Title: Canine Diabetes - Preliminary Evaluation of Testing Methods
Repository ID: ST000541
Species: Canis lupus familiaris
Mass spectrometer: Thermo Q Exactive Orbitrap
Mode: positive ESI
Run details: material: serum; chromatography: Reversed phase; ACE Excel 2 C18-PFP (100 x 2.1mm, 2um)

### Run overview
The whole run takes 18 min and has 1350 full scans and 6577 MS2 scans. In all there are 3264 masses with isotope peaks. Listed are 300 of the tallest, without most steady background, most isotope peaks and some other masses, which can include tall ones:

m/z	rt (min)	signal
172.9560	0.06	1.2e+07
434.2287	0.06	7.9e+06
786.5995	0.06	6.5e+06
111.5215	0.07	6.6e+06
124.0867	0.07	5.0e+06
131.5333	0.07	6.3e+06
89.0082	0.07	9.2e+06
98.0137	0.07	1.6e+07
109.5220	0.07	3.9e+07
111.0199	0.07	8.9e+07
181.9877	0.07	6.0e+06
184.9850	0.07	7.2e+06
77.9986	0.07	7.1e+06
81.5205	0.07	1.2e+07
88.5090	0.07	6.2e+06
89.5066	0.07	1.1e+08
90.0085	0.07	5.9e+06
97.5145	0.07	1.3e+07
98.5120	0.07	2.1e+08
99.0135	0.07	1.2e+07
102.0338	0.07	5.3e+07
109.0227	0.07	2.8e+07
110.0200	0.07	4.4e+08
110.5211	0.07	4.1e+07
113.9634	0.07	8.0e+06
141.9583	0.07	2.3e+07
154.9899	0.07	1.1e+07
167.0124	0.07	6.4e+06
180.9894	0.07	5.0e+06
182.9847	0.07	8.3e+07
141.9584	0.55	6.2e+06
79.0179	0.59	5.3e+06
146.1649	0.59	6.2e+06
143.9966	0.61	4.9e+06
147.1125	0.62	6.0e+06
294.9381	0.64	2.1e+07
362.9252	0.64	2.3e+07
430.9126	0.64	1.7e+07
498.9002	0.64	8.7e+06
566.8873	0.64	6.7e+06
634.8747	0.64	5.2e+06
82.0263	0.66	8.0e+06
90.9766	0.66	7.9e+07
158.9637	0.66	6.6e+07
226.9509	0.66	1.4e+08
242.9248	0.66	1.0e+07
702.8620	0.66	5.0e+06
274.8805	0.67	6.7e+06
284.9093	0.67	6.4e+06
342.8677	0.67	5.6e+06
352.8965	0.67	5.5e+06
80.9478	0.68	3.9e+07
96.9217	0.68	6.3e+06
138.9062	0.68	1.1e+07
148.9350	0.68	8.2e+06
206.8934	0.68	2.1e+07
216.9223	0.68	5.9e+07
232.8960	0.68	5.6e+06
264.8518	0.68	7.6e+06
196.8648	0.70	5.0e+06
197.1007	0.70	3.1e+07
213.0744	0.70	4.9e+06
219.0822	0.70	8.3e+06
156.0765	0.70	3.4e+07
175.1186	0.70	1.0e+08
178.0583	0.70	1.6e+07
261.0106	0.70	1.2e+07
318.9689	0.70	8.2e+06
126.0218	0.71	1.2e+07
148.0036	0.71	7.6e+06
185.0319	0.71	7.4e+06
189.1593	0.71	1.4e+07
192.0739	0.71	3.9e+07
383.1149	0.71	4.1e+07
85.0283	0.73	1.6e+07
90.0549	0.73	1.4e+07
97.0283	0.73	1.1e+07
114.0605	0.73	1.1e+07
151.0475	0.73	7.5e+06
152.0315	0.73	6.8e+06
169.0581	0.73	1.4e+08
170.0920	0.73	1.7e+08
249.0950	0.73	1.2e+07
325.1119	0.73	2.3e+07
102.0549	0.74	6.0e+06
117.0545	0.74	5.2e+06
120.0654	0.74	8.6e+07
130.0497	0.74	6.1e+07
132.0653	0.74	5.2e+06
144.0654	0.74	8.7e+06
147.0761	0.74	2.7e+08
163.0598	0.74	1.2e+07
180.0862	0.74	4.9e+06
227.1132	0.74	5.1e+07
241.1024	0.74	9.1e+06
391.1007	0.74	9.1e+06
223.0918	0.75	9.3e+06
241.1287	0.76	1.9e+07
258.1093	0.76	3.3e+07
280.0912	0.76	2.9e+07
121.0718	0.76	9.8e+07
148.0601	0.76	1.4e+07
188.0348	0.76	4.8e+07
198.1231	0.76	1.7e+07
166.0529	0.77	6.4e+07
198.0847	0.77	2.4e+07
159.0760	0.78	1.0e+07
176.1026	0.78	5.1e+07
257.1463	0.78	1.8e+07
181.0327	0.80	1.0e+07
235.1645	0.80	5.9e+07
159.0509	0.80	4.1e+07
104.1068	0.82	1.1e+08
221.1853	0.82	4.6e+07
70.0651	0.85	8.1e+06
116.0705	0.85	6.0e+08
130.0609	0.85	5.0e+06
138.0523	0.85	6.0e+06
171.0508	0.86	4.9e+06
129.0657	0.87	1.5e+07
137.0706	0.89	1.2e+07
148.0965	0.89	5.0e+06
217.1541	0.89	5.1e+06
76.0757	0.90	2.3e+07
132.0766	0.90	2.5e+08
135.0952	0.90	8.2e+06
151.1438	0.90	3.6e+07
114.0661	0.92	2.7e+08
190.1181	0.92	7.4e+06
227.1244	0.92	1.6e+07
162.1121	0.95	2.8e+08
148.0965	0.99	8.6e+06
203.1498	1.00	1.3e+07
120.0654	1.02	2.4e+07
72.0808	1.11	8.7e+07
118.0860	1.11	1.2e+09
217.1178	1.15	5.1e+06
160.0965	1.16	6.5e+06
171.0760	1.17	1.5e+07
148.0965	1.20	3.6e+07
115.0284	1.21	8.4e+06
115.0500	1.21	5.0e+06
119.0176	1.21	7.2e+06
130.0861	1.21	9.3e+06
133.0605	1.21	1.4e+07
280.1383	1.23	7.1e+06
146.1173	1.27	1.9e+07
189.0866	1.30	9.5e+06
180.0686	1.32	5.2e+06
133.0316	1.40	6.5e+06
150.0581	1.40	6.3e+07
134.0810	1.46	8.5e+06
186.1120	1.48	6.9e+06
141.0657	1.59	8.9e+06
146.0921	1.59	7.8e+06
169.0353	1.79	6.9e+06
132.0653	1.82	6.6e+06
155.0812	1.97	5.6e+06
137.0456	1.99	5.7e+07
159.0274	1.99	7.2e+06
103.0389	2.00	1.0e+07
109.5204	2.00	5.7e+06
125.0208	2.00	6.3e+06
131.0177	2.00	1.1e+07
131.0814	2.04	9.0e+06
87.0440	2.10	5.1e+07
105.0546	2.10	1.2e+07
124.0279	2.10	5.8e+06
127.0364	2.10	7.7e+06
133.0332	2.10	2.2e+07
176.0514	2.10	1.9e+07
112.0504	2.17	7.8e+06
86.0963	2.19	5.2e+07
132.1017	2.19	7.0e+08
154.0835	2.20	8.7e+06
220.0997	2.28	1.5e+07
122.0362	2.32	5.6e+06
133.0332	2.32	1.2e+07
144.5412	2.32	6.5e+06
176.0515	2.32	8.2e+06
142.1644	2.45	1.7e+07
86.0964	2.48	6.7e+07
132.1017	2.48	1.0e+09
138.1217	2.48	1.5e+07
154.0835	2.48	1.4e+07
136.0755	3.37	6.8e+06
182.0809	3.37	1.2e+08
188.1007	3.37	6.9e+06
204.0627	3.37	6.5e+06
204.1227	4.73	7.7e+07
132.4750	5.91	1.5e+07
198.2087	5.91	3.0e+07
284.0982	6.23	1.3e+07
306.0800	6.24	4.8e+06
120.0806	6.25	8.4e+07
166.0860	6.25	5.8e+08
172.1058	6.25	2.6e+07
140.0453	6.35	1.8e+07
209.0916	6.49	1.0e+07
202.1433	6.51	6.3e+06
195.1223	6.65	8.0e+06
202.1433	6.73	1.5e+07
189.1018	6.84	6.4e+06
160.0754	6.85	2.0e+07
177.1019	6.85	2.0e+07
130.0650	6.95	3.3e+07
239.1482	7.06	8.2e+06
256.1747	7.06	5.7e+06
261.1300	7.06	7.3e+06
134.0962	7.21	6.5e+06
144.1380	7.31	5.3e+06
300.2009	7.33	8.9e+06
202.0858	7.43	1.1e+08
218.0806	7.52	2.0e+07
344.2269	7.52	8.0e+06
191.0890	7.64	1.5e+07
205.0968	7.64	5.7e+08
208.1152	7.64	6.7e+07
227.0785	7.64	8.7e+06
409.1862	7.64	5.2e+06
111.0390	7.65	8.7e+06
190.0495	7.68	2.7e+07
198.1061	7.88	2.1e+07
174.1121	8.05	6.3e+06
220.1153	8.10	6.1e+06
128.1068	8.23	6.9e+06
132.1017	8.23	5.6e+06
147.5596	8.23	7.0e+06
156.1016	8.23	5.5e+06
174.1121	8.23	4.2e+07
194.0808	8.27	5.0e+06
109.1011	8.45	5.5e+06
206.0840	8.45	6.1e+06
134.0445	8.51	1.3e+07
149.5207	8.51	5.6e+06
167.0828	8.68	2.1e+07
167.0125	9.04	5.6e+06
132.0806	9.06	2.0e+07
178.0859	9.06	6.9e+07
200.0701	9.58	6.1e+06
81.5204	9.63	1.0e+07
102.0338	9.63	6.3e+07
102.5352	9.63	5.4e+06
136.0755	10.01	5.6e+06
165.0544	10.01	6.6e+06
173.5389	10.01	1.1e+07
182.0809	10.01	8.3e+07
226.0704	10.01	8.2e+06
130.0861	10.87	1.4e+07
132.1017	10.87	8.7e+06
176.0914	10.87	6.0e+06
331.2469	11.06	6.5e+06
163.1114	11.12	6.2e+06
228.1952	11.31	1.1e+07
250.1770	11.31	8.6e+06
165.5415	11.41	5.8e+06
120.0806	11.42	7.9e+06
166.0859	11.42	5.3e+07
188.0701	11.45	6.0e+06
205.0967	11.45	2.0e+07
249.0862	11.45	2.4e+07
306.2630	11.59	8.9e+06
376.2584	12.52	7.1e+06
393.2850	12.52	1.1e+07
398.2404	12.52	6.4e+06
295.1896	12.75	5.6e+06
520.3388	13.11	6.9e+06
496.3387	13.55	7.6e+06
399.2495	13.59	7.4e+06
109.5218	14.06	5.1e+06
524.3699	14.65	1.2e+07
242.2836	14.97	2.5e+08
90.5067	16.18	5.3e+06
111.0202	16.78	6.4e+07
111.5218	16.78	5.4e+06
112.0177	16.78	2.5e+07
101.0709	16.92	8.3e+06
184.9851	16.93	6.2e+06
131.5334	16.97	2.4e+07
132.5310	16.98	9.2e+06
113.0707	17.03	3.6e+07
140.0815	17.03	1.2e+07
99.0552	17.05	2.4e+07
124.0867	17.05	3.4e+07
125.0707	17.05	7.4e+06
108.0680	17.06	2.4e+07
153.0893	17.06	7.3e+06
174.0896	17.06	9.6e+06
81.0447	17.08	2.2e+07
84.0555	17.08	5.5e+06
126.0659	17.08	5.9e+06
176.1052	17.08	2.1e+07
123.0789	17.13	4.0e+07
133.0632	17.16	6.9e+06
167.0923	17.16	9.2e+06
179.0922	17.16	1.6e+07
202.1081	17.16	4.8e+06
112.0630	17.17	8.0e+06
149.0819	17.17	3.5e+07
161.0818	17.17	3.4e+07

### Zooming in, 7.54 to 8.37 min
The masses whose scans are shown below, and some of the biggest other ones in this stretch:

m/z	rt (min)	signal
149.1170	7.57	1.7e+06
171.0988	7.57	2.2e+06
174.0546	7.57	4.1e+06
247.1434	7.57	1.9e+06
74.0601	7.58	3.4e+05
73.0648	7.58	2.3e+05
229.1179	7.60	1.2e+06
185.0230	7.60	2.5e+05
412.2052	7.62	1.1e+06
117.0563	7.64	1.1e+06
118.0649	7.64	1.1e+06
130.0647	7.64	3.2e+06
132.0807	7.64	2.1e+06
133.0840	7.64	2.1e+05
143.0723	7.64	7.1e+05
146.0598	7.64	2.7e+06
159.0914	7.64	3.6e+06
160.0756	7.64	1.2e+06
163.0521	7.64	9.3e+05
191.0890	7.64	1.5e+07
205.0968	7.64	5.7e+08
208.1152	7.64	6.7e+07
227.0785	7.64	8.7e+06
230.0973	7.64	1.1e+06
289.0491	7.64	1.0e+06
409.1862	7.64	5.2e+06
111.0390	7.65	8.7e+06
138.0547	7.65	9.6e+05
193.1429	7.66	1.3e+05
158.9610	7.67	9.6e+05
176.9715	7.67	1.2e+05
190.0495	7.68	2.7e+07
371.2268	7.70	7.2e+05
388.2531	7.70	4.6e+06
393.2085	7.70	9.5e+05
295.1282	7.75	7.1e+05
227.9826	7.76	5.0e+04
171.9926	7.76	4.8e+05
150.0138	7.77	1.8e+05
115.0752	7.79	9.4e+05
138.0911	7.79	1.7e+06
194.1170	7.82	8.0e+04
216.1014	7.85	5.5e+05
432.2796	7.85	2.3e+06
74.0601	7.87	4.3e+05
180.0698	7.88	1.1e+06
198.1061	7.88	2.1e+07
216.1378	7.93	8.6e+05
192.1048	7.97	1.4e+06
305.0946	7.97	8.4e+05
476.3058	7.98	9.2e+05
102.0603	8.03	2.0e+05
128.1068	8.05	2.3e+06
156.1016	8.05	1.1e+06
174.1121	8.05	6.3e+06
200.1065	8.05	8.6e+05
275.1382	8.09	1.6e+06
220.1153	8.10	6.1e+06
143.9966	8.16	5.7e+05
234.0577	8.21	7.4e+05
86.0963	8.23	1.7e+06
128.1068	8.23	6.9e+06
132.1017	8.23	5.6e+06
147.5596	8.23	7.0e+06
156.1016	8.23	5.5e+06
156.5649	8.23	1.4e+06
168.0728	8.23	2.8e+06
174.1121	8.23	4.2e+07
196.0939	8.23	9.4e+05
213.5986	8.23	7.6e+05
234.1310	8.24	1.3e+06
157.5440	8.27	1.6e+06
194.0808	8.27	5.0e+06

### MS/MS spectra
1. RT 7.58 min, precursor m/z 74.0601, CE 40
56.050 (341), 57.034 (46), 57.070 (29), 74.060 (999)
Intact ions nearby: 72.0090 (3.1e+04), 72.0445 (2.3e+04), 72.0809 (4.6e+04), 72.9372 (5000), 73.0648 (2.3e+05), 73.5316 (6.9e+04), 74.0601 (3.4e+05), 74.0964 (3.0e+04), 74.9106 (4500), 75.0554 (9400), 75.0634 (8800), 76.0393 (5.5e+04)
[M+H]+ of C3H7NO; best candidate, uncertain: Aminoacetone, CC(=O)CN.
Chance of each structure for C3H7NO [M+H]+: Aminoacetone, CC(=O)CN: 0.52; something else: 0.48
Peak formulas, by exact mass: 56.050 = C3H6N+ (loss of H2O); 57.034 = C3H5O+ (loss of NH3); 74.060 = C3H8NO+ precursor

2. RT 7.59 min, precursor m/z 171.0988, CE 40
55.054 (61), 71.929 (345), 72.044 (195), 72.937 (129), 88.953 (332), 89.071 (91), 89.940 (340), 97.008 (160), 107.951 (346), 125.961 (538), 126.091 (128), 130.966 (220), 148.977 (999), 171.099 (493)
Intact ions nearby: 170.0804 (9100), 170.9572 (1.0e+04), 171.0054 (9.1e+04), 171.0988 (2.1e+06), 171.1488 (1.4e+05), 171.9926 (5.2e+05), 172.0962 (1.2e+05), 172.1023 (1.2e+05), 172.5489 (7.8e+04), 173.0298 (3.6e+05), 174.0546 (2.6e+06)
Composition C7H16NaO3+; not identified further. This ion alone may not settle the call. Much of the strong signal is not assigned to this ion.

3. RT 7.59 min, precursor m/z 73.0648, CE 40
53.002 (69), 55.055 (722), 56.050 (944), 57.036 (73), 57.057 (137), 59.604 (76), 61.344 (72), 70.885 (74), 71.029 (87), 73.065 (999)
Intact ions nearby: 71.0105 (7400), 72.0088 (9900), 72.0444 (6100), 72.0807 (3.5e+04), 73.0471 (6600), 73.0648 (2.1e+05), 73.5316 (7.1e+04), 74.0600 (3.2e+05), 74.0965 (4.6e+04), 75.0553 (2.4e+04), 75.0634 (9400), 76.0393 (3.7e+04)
Ion C4H9O+, likely [M+H]+ of C4H8O; structure open.

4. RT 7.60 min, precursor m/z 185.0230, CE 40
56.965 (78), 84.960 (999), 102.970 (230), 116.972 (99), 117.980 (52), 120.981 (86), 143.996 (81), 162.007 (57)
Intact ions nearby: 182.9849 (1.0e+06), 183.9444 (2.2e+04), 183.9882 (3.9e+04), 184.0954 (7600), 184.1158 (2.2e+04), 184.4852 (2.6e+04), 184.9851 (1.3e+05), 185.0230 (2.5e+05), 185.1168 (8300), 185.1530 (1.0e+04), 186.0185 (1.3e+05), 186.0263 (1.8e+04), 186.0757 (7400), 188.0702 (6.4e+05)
Likely calcium adduct ion: CaC5H9N2O3+.

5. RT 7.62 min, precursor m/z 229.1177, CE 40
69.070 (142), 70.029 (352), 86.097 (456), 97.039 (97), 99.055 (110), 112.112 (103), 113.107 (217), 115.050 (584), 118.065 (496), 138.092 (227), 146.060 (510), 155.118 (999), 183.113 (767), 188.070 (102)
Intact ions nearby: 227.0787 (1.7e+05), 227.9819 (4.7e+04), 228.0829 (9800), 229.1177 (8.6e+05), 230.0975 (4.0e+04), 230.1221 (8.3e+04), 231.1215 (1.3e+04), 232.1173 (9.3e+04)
Ion C10H17N2O4+, likely [M+H]+ of C10H16N2O4; structure open. Likely class: Carboxylic acids and derivatives.
Peak formulas, by exact mass: 69.070 = C5H9+; 70.029 = C3H4NO+; 86.097 = C5H12N+; 97.039 = C4H5N2O+; 99.055 = C4H7N2O+; 112.112 = C7H14N+; 113.107 = C6H13N2+; 115.050 = C4H7N2O2+; 118.065 = C8H8N+; 138.092 = C8H12NO+ (loss of C2H5NO3); 146.060 = C9H8NO+; 155.118 = C8H15N2O+ (loss of C2H2O3); 183.113 = C9H15N2O2+ (loss of CH2O2)

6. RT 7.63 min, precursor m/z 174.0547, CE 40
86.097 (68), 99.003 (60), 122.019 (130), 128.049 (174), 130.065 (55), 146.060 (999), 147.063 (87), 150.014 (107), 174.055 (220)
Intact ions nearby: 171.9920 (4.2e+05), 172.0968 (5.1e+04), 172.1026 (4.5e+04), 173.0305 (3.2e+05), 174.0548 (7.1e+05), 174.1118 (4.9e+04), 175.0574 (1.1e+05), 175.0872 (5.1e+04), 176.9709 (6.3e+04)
Ion C10H8NO2+, likely [M+H]+ of C10H7NO2; structure open.
Chance of each structure for C10H7NO2 [M+H]+: 2-quinolinecarboxylic acid, O=C(O)c1ccc2ccccc2n1: 0.47; something else: 0.53
Peak formulas, by exact mass: 128.049 = C9H6N+ (loss of CH2O2); 130.065 = C9H8N+ (loss of CO2); 146.060 = C9H8NO+ (loss of CO); 174.055 = C10H8NO2+ precursor

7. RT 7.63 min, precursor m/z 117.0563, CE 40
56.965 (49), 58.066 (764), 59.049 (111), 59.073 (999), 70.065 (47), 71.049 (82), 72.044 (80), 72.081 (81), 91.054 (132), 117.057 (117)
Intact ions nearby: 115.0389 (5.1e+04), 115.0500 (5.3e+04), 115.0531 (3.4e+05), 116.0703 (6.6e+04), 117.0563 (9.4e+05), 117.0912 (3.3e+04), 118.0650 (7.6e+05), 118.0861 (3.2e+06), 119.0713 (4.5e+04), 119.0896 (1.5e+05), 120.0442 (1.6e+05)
No formula scored well. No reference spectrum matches.

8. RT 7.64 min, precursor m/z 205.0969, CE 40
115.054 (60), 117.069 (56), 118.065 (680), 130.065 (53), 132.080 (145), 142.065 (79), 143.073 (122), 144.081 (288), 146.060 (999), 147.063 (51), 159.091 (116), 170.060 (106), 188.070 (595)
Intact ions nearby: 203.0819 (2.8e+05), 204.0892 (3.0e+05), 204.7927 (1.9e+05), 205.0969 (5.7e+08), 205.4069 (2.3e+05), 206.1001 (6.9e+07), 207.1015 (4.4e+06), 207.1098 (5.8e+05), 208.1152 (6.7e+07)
Level 2: Tryptophan | C11H12N2O2 | [M+H]+ | NC(Cc1c[nH]c2ccccc12)C(=O)O. Compound class: Organoheterocyclic compounds / Indoles and derivatives.
Peak formulas, by exact mass: 115.054 = C9H7+ (loss of C2H6N2O2); 117.069 = C9H9+ (loss of C2H4N2O2); 118.065 = C8H8N+ (piece *c1c[nH]c2ccccc12); 130.065 = C9H8N+ indolylmethyl (quinolinium); 132.080 = C9H10N+ (piece *Cc1c[nH]c2ccccc12); 142.065 = C10H8N+ (loss of CH5NO2); 143.073 = C10H9N+•; 144.081 = C10H10N+ (loss of CH3NO2); 146.060 = C9H8NO+ (loss of C2H5NO); 159.091 = C10H11N2+ tryptophan immonium; 170.060 = C11H8NO+ (loss of H2O + NH3); 188.070 = C11H10NO2+ (loss of NH3)

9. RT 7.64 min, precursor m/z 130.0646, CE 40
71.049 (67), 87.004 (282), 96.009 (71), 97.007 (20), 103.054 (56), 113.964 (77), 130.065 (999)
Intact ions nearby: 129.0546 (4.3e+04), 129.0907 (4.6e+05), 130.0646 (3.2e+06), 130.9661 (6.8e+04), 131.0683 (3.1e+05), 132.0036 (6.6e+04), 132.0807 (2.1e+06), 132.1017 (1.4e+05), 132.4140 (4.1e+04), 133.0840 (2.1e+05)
Composition C9H8N+; not identified further. May be an in-source fragment.

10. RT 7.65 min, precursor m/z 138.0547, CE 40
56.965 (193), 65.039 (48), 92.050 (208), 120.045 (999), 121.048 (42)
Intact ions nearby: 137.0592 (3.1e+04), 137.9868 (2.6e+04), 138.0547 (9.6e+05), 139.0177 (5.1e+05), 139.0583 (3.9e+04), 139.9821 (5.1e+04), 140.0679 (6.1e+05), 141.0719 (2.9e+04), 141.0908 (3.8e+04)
Composition C7H8NO2+; not identified further.
Peak formulas, by exact mass: 65.039 = C5H5+ (loss of C2H3NO2); 92.050 = C6H6N+ (loss of CH2O2); 120.045 = C7H6NO+ (loss of H2O)

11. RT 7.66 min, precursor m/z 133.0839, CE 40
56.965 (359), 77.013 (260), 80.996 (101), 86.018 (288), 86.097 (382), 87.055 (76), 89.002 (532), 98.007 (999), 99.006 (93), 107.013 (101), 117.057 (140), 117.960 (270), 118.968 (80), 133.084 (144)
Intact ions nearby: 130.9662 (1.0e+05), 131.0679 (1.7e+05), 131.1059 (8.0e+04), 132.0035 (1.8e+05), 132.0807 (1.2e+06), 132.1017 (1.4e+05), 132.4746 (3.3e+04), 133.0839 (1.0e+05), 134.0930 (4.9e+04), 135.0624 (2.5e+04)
No formula scored well. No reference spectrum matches.

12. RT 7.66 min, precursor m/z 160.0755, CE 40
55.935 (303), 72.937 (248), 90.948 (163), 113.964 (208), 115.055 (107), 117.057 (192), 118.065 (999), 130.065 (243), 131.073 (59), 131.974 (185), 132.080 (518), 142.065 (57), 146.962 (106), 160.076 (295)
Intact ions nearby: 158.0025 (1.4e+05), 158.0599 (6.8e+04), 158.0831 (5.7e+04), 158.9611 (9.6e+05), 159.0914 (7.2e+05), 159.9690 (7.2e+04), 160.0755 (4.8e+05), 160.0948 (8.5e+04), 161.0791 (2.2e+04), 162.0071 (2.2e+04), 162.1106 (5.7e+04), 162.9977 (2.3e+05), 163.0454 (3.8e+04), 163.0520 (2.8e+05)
Likely Indole-3-acetaldehyde, O=CCc1c[nH]c2ccccc12 (C10H9NO, [M+H]+). Likely class: Indoles and derivatives.
Chance of each structure for C10H9NO [M+H]+: Indole-3-acetaldehyde, O=CCc1c[nH]c2ccccc12: 0.81; something else: 0.19
Peak formulas, by exact mass: 115.055 = C9H7+ (loss of CH3NO); 117.057 = C8H7N+•; 118.065 = C8H8N+ (loss of C2H2O); 130.065 = C9H8N+ indolylmethyl (quinolinium); 132.080 = C9H10N+ (loss of CO); 142.065 = C10H8N+ (loss of H2O); 160.076 = C10H10NO+ precursor

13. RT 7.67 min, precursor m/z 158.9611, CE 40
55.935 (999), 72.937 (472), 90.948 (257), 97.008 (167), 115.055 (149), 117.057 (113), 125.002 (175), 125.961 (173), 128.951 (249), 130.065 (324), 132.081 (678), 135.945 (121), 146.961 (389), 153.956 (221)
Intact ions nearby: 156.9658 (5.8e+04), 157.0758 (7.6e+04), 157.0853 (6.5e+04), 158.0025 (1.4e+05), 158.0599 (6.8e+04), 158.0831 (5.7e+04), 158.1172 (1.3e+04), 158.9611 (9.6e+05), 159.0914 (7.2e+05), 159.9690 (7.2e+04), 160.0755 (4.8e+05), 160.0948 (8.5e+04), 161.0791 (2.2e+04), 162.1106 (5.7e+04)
Reads as inorganic or metal-containing ion.

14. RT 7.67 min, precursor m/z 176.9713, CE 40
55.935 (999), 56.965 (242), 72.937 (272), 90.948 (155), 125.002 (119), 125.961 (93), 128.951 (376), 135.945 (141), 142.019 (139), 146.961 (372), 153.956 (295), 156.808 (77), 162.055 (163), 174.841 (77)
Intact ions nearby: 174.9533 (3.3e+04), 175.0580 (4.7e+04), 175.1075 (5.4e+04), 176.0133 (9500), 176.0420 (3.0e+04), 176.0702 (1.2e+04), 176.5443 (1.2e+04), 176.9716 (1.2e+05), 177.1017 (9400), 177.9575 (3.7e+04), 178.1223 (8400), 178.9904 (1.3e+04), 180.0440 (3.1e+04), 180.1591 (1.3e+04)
Reads as inorganic or metal-containing ion.

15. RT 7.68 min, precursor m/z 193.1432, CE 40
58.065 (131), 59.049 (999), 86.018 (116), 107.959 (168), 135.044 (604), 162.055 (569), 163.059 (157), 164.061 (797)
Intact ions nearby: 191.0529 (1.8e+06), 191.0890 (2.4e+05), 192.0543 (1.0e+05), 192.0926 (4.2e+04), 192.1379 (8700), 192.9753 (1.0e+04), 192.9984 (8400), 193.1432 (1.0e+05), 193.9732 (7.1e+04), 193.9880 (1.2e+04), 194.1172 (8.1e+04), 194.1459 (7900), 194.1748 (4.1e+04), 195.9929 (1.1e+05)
Best ion formula, uncertain: C9H21O4+. The call may need more than this one scan. Much of the strong signal is not assigned to this ion.

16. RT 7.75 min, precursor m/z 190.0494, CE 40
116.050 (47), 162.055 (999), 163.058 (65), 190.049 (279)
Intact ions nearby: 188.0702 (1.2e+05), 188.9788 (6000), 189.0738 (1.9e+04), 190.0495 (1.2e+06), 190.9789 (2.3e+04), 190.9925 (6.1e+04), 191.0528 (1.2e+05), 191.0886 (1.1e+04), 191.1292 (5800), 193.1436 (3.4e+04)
[M+H]+ of C10H7NO3; best candidate, uncertain: Kynurenic acid, O=C(O)c1cc(=O)c2ccccc2[nH]1.
Chance of each structure for C10H7NO3 [M+H]+: Kynurenic acid, O=C(O)c1cc(=O)c2ccccc2[nH]1: 0.65; 8-hydroxy-2-quinolinecarboxylic acid, O=C(O)c1ccc2cccc(O)c2n1: 0.05; something else: 0.30
Peak formulas, by exact mass: 116.050 = C8H6N+ (loss of C2H2O3); 162.055 = C9H8NO2+ (loss of CO); 190.049 = C10H8NO3+ precursor

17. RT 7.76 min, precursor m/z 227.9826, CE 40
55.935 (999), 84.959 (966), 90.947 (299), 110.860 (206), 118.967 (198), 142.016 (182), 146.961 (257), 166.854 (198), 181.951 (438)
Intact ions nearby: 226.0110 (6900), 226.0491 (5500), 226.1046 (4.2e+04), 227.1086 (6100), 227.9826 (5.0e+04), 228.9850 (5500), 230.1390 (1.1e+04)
Reads as inorganic or metal-containing ion.

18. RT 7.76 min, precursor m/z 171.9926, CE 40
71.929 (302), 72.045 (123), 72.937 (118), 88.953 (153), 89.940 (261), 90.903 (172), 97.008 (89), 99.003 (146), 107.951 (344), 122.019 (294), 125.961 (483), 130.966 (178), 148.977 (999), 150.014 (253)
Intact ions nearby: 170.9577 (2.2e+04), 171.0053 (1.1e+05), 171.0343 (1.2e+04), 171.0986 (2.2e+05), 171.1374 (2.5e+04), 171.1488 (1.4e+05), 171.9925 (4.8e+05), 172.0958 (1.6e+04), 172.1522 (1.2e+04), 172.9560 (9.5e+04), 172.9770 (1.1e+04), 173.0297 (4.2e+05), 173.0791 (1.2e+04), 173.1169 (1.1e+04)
Reads as inorganic or metal-containing ion.

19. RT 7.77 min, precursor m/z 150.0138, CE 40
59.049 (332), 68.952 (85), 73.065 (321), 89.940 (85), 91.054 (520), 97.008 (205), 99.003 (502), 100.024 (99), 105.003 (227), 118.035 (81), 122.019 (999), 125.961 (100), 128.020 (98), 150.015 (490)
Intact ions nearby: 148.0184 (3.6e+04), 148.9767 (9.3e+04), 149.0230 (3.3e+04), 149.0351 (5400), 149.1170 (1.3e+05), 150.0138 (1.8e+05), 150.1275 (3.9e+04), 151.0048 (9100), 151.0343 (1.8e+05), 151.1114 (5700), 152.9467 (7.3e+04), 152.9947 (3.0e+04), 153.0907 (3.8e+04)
Losses from the precursor: CO to 122.019. No formula scored well. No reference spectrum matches.

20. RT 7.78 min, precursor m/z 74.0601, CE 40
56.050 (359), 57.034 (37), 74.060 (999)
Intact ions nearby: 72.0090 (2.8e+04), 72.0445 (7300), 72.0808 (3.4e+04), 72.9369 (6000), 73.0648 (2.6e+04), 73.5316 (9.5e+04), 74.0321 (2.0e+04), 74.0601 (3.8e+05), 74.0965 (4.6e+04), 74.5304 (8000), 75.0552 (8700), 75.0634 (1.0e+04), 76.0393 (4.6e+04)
[M+H]+ of C3H7NO; best candidate, uncertain: Aminoacetone, CC(=O)CN.
Chance of each structure for C3H7NO [M+H]+: Aminoacetone, CC(=O)CN: 0.52; something else: 0.48
Peak formulas, by exact mass: 56.050 = C3H6N+ (loss of H2O); 57.034 = C3H5O+ (loss of NH3); 74.060 = C3H8NO+ precursor

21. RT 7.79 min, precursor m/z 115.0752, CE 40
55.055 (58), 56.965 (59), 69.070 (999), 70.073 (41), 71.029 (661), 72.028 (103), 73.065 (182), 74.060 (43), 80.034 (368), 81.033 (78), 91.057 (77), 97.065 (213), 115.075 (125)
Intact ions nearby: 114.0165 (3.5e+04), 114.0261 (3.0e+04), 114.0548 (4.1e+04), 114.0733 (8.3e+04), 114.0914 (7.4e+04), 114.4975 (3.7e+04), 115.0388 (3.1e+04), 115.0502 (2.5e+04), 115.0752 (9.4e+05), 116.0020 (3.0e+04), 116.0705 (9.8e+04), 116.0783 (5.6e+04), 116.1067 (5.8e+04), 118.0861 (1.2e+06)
Ion C6H11O2+, likely [M+H]+ of C6H10O2; structure open. Likely class: Lactones.
Chance of each structure for C6H10O2 [M+H]+: Caprolactone, O=C1CCCCCO1: 0.33; 5-Hexanolide, CC1CCCC(=O)O1: 0.11; Gamma-Caprolactone, CCC1CCC(=O)O1: 0.07; Hexane-2,5-dione, CC(=O)CCC(C)=O: 0.03; something else: 0.46
Peak formulas, by exact mass: 55.055 = C4H7+ (loss of C2H4O2); 69.070 = C5H9+ (loss of CH2O2); 73.065 = C4H9O+ (loss of C2H2O); 81.033 = C5H5O+; 97.065 = C6H9O+ (loss of H2O); 115.075 = C6H11O2+ precursor

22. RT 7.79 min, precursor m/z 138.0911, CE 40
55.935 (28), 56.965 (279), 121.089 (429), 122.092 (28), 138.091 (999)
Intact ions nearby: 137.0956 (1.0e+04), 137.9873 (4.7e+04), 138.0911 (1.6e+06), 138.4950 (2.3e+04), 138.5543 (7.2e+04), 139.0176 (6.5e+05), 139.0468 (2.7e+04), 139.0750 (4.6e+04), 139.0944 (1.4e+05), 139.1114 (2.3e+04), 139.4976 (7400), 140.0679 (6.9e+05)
Best ion formula, uncertain: C8H12NO+.
Chance of each structure for C8H12NO [M]+: 1-hydroxy-2,3,6-trimethylpyridin-1-ium, Cc1ccc(C)[n+](O)c1C: 0.14; 1-hydroxy-2,4,6-trimethylpyridin-1-ium, Cc1cc(C)[n+](O)c(C)c1: 0.13; 1-hydroxy-3,4,5-trimethylpyridin-1-ium, Cc1c[n+](O)cc(C)c1C: 0.09; 1-hydroxy-2,3,4-trimethylpyridin-1-ium, Cc1cc[n+](O)c(C)c1C: 0.04; something else: 0.60
Peak formulas, by exact mass: 121.089 = C8H11N+•; 138.091 = C8H12NO+ precursor

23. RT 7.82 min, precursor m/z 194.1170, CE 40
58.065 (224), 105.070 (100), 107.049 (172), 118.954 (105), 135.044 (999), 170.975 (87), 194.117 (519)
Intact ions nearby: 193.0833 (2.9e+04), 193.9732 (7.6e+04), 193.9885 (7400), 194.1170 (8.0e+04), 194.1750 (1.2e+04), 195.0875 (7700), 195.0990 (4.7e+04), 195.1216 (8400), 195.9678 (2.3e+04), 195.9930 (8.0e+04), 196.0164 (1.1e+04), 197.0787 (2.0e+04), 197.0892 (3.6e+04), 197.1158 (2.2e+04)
[M]+ of C11H16NO2; best candidate, uncertain: (4-carboxyphenyl)methyl-trimethylazanium, C[N+](C)(C)Cc1ccc(C(=O)O)cc1. The spectrum may be mixed.
Chance of each structure for C11H16NO2 [M]+: (4-carboxyphenyl)methyl-trimethylazanium, C[N+](C)(C)Cc1ccc(C(=O)O)cc1: 0.56; (3-carboxyphenyl)methyl-trimethylazanium, C[N+](C)(C)Cc1cccc(C(=O)O)c1: 0.06; something else: 0.38
Peak formulas, by exact mass: 58.065 = C3H8N+; 105.070 = C8H9+ (loss of C3H7NO2); 107.049 = C7H7O+ (loss of C4H9NO); 135.044 = C8H7O2+ (loss of C3H9N); 194.117 = C11H16NO2+ precursor

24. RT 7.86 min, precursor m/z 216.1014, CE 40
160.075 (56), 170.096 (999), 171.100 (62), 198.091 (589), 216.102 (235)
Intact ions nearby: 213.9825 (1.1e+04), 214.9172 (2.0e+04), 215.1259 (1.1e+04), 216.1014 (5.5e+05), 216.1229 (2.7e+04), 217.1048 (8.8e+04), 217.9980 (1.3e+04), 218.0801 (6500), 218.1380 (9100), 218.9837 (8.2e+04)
Ion C13H14NO2+, likely [M+H]+ of C13H13NO2; structure open.
Peak formulas, by exact mass: 160.075 = C10H10NO+ (loss of C3H4O); 170.096 = C12H12N+ (loss of CH2O2); 198.091 = C13H12NO+ (loss of H2O); 216.102 = C13H14NO2+ precursor

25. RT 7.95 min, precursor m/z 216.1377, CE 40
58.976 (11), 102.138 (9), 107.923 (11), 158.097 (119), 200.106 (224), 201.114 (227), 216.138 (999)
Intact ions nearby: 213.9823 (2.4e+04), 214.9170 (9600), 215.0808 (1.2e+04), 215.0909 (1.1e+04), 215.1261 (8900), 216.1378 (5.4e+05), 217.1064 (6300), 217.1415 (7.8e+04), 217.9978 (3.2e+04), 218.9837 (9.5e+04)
Composition C14H18NO+; not identified further.
Peak formulas, by exact mass: 158.097 = C11H12N+ (loss of C3H6O); 200.106 = C13H14NO+ (loss of CH4); 201.114 = C13H15NO+•; 216.138 = C14H18NO+ precursor

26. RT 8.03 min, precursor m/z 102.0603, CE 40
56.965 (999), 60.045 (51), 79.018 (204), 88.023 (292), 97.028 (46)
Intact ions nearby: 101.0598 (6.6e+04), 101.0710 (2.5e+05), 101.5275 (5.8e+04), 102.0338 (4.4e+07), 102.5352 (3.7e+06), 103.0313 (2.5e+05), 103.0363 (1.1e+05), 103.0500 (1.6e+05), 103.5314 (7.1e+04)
No formula scored well. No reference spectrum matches. The spectrum may be mixed.

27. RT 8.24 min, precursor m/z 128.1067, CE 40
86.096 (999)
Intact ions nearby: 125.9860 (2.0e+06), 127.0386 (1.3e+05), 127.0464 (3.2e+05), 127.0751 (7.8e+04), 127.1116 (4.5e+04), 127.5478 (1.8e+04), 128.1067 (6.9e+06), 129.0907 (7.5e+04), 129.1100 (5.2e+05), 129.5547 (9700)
Ion C7H14NO+, likely [M+H]+ of C7H13NO; structure open.
Peak formulas, by exact mass: 86.096 = C5H12N+ (loss of C2H2O)

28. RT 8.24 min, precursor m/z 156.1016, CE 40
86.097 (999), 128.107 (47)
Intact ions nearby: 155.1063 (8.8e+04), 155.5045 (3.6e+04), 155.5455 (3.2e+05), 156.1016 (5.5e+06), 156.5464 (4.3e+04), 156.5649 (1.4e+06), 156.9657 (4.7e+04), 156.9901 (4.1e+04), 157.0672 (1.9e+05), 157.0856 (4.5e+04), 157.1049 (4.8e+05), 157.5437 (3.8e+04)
Composition C8H14NO2+; not identified further. Likely class: Carboxylic acids and derivatives.
Chance of each structure for C8H15NO3 [M+H-H2O]+: N-acetyl-l-leucine, CC(=O)NC(CC(C)C)C(=O)O: 0.13; N-acetyl-d-norleucine, CCCCC(NC(C)=O)C(=O)O: 0.04; N-Acetyl-allo-isoleucine, CCC(C)C(NC(C)=O)C(=O)O: 0.04; something else: 0.79
Peak formulas, by exact mass: 86.097 = C5H12N+ (loss of C3H2O2); 128.107 = C7H14NO+ (loss of CO)

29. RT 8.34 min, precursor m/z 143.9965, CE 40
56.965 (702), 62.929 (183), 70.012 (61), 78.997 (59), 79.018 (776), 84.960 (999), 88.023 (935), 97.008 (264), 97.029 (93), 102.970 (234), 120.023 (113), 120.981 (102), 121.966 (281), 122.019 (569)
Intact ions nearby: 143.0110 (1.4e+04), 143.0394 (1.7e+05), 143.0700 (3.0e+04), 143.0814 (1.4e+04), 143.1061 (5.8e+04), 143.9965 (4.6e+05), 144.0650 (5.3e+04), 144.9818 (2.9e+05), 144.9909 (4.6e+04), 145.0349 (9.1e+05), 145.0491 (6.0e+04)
No formula scored well. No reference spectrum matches.

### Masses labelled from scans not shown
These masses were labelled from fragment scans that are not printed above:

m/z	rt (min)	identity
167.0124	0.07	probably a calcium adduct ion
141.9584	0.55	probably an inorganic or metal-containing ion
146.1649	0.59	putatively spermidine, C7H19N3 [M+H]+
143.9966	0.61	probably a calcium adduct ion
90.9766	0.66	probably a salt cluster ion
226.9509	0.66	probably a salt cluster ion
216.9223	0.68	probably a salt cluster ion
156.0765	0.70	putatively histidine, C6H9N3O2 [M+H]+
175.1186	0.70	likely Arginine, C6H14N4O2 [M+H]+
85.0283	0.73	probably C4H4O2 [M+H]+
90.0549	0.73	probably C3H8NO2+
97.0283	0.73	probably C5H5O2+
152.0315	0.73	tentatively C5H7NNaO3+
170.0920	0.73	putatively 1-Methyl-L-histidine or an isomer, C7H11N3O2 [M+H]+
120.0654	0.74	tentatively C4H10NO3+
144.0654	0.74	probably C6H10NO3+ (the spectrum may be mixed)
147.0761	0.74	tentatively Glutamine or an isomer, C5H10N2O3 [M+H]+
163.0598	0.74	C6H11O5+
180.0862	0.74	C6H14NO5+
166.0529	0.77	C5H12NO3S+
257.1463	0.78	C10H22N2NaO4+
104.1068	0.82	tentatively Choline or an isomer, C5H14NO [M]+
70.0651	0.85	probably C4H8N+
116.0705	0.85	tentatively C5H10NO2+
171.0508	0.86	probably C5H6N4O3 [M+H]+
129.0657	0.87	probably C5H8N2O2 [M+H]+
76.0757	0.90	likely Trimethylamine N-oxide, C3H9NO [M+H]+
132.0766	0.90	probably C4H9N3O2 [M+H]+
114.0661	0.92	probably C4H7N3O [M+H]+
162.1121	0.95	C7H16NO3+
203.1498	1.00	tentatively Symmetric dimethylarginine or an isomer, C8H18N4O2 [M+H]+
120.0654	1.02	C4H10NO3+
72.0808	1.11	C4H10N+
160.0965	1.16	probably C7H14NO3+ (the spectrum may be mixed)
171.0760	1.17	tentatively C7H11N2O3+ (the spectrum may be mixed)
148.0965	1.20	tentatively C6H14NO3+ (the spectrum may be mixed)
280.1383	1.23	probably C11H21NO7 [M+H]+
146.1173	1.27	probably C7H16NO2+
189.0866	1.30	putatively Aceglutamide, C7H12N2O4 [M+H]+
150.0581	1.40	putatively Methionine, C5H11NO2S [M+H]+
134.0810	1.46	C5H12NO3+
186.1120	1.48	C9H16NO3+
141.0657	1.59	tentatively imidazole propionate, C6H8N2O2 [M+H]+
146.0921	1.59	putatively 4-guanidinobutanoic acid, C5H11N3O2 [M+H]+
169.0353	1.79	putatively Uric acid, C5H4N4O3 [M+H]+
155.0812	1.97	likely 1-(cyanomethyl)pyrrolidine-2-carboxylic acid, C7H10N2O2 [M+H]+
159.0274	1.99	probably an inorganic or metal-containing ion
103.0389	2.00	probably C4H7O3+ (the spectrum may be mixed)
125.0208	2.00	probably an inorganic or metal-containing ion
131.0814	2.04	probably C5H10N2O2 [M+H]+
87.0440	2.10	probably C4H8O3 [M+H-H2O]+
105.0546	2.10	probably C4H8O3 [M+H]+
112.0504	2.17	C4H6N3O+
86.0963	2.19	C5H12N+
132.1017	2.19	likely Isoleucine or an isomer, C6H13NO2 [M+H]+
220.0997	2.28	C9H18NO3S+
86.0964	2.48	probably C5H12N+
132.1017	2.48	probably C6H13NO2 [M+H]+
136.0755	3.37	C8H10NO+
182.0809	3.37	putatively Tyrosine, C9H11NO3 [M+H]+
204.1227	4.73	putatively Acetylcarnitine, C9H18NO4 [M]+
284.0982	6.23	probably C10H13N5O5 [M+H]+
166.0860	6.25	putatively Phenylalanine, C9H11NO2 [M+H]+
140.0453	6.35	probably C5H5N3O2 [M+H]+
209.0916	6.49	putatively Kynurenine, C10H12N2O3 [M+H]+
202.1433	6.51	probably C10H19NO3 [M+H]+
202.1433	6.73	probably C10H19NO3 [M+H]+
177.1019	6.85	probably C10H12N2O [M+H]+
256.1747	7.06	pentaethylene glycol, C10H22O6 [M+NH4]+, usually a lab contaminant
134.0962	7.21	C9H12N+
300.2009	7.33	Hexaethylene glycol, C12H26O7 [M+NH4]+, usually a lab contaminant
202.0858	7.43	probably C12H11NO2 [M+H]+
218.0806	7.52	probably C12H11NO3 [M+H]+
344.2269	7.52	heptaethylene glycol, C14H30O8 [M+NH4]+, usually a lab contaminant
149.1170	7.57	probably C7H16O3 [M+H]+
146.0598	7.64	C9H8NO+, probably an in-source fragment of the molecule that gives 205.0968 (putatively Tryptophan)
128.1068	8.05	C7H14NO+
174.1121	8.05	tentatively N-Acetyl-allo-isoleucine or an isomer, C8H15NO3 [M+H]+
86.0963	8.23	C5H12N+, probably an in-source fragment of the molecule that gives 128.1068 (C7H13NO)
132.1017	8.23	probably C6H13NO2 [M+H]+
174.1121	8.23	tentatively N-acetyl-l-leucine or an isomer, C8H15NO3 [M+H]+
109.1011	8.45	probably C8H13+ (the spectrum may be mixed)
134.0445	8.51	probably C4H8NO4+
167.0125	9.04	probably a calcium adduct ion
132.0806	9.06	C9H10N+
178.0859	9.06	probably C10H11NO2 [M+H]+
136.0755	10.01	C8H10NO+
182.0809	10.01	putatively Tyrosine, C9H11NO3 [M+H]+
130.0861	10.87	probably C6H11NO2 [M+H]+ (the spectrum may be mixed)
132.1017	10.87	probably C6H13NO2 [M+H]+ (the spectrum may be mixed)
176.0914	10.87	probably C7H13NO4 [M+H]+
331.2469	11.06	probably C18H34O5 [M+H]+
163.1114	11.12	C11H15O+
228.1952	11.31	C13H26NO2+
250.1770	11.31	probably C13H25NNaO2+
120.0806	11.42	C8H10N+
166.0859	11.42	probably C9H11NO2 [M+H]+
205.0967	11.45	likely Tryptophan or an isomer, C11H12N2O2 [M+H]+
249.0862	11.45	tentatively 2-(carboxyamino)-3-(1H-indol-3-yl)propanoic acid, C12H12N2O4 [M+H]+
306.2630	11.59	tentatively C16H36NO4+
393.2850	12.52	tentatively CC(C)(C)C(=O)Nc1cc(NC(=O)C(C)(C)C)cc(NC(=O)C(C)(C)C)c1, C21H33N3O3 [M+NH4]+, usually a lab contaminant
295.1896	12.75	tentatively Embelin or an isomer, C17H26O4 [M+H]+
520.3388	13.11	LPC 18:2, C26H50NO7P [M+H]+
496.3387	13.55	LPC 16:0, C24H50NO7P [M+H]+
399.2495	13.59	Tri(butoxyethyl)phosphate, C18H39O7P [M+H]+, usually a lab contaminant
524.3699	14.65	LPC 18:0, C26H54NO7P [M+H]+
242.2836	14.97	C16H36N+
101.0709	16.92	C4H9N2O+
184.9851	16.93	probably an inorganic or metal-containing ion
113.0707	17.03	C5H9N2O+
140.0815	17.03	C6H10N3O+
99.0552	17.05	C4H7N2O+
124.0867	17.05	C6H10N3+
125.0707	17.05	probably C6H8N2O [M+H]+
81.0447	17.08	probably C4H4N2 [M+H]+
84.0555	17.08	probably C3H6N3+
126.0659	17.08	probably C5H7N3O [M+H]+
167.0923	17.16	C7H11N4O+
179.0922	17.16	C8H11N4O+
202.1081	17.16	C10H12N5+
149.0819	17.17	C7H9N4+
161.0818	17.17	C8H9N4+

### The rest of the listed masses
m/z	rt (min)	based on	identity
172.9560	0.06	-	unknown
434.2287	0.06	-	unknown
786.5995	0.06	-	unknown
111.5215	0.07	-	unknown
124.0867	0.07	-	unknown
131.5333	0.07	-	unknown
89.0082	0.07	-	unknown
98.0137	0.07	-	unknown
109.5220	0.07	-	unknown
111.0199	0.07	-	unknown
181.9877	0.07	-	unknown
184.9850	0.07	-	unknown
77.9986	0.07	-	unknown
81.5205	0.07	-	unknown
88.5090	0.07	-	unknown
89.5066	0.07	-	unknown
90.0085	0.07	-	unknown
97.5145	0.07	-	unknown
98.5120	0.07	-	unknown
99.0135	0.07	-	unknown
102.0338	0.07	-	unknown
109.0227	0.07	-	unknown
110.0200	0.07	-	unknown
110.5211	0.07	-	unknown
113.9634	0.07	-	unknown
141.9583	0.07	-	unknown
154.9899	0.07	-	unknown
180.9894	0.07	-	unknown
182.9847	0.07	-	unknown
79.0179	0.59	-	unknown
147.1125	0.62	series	probably a PEG-type polymer or detergent, in a series with steps of C2H4O
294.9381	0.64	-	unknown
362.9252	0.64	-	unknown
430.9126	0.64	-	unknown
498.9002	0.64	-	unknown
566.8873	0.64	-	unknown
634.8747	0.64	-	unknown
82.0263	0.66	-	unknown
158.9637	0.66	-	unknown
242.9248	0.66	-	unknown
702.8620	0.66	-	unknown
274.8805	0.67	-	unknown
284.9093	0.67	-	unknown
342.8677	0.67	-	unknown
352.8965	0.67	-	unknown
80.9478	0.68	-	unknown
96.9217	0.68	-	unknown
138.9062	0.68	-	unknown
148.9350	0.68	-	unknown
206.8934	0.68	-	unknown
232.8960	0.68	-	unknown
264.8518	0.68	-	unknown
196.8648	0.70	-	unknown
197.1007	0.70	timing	probably [M+Na]+ of the molecule that gives 175.1186 (likely Arginine)
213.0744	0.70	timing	probably [M+K]+ of the molecule that gives 175.1186 (likely Arginine)
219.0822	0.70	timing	probably [M+2Na-H]+ of the molecule that gives 175.1186 (likely Arginine)
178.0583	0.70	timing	probably [M+Na]+ of the molecule that gives 156.0765 (putatively histidine)
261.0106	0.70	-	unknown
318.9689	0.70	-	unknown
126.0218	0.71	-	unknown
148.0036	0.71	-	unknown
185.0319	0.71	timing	probably [M+K]+ of the molecule that gives 147.0761 (tentatively Glutamine or an isomer)
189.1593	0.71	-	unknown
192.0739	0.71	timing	probably [M+Na]+ of the molecule that gives 170.0920 (putatively 1-Methyl-L-histidine or an isomer)
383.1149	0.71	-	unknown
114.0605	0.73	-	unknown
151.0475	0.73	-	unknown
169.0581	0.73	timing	probably [M+Na]+ of the molecule that gives 147.0761 (tentatively Glutamine or an isomer)
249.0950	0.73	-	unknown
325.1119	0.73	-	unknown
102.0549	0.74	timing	probably [M+NH4]+ of the molecule that gives 85.0283 (C4H4O2)
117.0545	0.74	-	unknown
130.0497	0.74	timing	probably [M+H-NH3]+ of the molecule that gives 147.0761 (tentatively Glutamine or an isomer)
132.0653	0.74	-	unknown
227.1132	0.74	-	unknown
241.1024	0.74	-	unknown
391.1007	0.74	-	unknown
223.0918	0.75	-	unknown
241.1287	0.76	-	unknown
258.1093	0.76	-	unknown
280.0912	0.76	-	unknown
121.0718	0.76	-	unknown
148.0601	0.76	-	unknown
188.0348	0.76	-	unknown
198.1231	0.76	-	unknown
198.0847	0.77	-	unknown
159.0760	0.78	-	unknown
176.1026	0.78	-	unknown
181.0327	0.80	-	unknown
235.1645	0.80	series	probably a PEG-type polymer or detergent, in a series with steps of C2H4O
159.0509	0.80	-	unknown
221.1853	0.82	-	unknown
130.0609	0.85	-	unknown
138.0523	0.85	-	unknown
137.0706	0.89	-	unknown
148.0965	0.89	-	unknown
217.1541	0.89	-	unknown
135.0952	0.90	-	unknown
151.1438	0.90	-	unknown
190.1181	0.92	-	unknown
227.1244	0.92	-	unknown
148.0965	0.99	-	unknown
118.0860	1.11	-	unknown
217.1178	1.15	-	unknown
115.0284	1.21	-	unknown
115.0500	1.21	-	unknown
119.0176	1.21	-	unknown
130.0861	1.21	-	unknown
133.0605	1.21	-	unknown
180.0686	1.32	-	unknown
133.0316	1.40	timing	probably [M+H-NH3]+ of the molecule that gives 150.0581 (putatively Methionine)
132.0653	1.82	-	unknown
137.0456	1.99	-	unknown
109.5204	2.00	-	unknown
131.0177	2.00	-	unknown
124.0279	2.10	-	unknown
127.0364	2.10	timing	probably [M+Na]+ of the molecule that gives 105.0546 (C4H8O3)
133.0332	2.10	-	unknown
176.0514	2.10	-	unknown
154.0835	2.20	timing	probably [M+Na]+ of the molecule that gives 132.1017 (likely Isoleucine or an isomer)
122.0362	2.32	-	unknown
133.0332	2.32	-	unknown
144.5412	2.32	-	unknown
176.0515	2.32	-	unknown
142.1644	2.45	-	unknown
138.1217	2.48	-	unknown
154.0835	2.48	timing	probably [M+Na]+ of the molecule that gives 132.1017 (C6H13NO2)
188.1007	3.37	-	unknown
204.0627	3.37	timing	probably [M+Na]+ of the molecule that gives 182.0809 (putatively Tyrosine)
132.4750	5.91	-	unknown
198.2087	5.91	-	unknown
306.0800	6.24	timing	probably [M+Na]+ of the molecule that gives 284.0982 (C10H13N5O5)
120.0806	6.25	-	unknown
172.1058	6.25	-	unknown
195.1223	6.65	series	probably a PEG-type polymer or detergent, in a series with steps of C2H4O
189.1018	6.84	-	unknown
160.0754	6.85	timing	probably [M+H-NH3]+ of the molecule that gives 177.1019 (C10H12N2O)
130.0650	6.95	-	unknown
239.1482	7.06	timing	probably [M+H]+ of the molecule that gives 256.1747 (pentaethylene glycol), usually a lab contaminant
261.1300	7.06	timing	probably [M+Na]+ of the molecule that gives 256.1747 (pentaethylene glycol), usually a lab contaminant
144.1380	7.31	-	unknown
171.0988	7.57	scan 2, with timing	probably [M+Na]+ of the molecule that gives 149.1170 (C7H16O3)
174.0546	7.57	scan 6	probably C10H7NO2 [M+H]+
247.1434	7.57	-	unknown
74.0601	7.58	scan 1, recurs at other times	tentatively Aminoacetone, C3H7NO [M+H]+ (perhaps background, or a peak's tail)
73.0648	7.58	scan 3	probably C4H8O [M+H]+
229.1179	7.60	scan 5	probably C10H16N2O4 [M+H]+
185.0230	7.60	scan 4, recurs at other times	probably a calcium adduct ion (perhaps background, or a peak's tail)
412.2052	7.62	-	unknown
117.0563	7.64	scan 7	unknown
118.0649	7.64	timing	probably an in-source fragment of the molecule that gives 205.0968 (putatively Tryptophan)
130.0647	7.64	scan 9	probably C9H8N+
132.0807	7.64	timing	probably an in-source fragment of the molecule that gives 205.0968 (putatively Tryptophan)
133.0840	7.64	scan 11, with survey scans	probably an isotope peak of 132.0807
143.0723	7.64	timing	probably an in-source fragment of the molecule that gives 205.0968 (putatively Tryptophan)
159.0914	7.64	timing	probably an in-source fragment of the molecule that gives 205.0968 (putatively Tryptophan)
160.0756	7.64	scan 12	likely Indole-3-acetaldehyde, C10H9NO [M+H]+
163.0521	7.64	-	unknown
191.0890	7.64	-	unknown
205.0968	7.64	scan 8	putatively Tryptophan, C11H12N2O2 [M+H]+
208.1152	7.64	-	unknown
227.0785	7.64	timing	probably [M+Na]+ of the molecule that gives 205.0968 (putatively Tryptophan)
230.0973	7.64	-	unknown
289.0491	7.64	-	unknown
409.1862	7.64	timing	probably [2M+H]+ of the molecule that gives 205.0968 (putatively Tryptophan)
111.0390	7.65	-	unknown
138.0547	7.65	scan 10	C7H8NO2+
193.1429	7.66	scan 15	tentatively C9H21O4+ (the spectrum may be mixed)
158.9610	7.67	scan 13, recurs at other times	probably an inorganic or metal-containing ion (perhaps background, or a peak's tail)
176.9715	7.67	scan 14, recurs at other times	probably an inorganic or metal-containing ion (perhaps background, or a peak's tail)
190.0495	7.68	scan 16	tentatively Kynurenic acid, C10H7NO3 [M+H]+
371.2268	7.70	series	probably a PEG-type polymer or detergent, in a series with steps of C2H4O
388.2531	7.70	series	probably a PEG-type polymer or detergent, in a series with steps of C2H4O
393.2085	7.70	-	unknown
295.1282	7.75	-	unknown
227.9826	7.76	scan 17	probably an inorganic or metal-containing ion
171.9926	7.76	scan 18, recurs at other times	probably an inorganic or metal-containing ion (perhaps background, or a peak's tail)
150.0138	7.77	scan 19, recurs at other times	unknown (perhaps background, or a peak's tail)
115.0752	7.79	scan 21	probably C6H10O2 [M+H]+
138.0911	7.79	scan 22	tentatively C8H12NO+
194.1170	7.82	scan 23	tentatively (4-carboxyphenyl)methyl-trimethylazanium, C11H16NO2 [M]+ (the spectrum may be mixed), usually a lab contaminant
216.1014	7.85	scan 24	probably C13H13NO2 [M+H]+
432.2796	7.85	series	probably a PEG-type polymer or detergent, in a series with steps of C2H4O
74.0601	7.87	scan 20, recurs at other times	tentatively Aminoacetone, C3H7NO [M+H]+ (perhaps background, or a peak's tail)
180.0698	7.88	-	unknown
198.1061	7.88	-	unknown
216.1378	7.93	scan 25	C14H18NO+
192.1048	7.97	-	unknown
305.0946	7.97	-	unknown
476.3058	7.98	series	probably a PEG-type polymer or detergent, in a series with steps of C2H4O
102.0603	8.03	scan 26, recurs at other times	unknown (perhaps background, or a peak's tail)
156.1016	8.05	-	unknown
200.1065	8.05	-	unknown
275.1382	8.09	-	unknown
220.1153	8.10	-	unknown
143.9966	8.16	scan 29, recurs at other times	unknown (perhaps background, or a peak's tail)
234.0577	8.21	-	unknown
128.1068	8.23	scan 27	probably C7H13NO [M+H]+
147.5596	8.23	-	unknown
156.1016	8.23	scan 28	C8H14NO2+
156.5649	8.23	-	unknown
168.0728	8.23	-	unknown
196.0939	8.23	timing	probably [M+Na]+ of the molecule that gives 174.1121 (tentatively N-acetyl-l-leucine or an isomer)
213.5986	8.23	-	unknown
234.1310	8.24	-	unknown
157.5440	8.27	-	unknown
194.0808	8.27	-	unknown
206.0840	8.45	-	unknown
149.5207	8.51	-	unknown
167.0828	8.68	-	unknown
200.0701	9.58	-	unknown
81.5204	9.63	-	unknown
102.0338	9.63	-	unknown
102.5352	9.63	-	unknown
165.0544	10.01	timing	probably [M+H-NH3]+ of the molecule that gives 182.0809 (putatively Tyrosine)
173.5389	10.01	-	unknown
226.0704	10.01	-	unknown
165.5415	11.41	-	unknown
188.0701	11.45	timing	probably [M+H-NH3]+ of the molecule that gives 205.0967 (likely Tryptophan or an isomer)
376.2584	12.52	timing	probably [M+H]+ of the molecule that gives 393.2850 (C21H33N3O3), usually a lab contaminant
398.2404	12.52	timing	probably [M+Na]+ of the molecule that gives 393.2850 (C21H33N3O3), usually a lab contaminant
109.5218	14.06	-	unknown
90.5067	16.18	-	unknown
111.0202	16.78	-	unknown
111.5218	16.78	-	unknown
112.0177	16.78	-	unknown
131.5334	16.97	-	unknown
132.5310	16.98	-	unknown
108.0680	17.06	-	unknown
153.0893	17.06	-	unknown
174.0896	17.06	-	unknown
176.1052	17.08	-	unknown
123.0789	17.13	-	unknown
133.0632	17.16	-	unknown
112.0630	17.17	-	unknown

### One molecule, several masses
- At 0.70 min, 4 masses probably come from one molecule, likely Arginine (C6H14N4O2): 175.1186 [M+H]+, 197.1007 [M+Na]+, 213.0744 [M+K]+ and 219.0822 [M+2Na-H]+.
- At 0.70 min, 2 masses probably come from one molecule, putatively histidine (C6H9N3O2): 156.0765 [M+H]+ and 178.0583 [M+Na]+.
- At 0.73 min, 2 masses probably come from one molecule, putatively 1-Methyl-L-histidine or an isomer (C7H11N3O2): 170.0920 [M+H]+ and 192.0739 [M+Na]+.
- At 0.73 min, 2 masses probably come from one molecule, C4H4O2: 85.0283 [M+H]+ and 102.0549 [M+NH4]+.
- At 0.74 min, 4 masses probably come from one molecule, tentatively Glutamine or an isomer (C5H10N2O3): 147.0761 [M+H]+, 169.0581 [M+Na]+, 185.0319 [M+K]+ and 130.0497 [M+H-NH3]+.
- At 1.40 min, 2 masses probably come from one molecule, putatively Methionine (C5H11NO2S): 150.0581 [M+H]+ and 133.0316 [M+H-NH3]+.
- At 2.10 min, 2 masses probably come from one molecule, C4H8O3: 105.0546 [M+H]+ and 127.0364 [M+Na]+.
- At 2.19 min, 2 masses probably come from one molecule, likely Isoleucine or an isomer (C6H13NO2): 132.1017 [M+H]+ and 154.0835 [M+Na]+.
- At 2.48 min, 2 masses probably come from one molecule, C6H13NO2: 132.1017 [M+H]+ and 154.0835 [M+Na]+.
- At 3.37 min, 2 masses probably come from one molecule, putatively Tyrosine (C9H11NO3): 182.0809 [M+H]+ and 204.0627 [M+Na]+.
- At 6.23 min, 2 masses probably come from one molecule, C10H13N5O5: 284.0982 [M+H]+ and 306.0800 [M+Na]+.
- At 6.85 min, 2 masses probably come from one molecule, C10H12N2O: 177.1019 [M+H]+ and 160.0754 [M+H-NH3]+.
- At 7.06 min, 3 masses probably come from one molecule, pentaethylene glycol (C10H22O6), usually a lab contaminant: 256.1747 [M+NH4]+, 239.1482 [M+H]+ and 261.1300 [M+Na]+.
- At 7.57 min, 2 masses probably come from one molecule, C7H16O3: 149.1170 [M+H]+ and 171.0988 [M+Na]+.
- At 7.64 min, 8 masses probably come from one molecule, putatively Tryptophan (C11H12N2O2): 205.0968 [M+H]+, 227.0785 [M+Na]+, 409.1862 [2M+H]+, 118.0649 fragment, 132.0807 fragment, 143.0723 fragment, 146.0598 fragment and 159.0914 fragment.
- At 8.23 min, 2 masses probably come from one molecule, tentatively N-acetyl-l-leucine or an isomer (C8H15NO3): 174.1121 [M+H]+ and 196.0939 [M+Na]+.
- At 8.23 min, 2 masses probably come from one molecule, C7H13NO: 128.1068 [M+H]+ and 86.0963 fragment.
- At 10.01 min, 2 masses probably come from one molecule, putatively Tyrosine (C9H11NO3): 182.0809 [M+H]+ and 165.0544 [M+H-NH3]+.
- At 11.45 min, 2 masses probably come from one molecule, likely Tryptophan or an isomer (C11H12N2O2): 205.0967 [M+H]+ and 188.0701 [M+H-NH3]+.
- At 12.52 min, 3 masses probably come from one molecule, tentatively CC(C)(C)C(=O)Nc1cc(NC(=O)C(C)(C)C)cc(NC(=O)C(C)(C)C)c1 (C21H33N3O3), usually a lab contaminant: 393.2850 [M+NH4]+, 376.2584 [M+H]+ and 398.2404 [M+Na]+.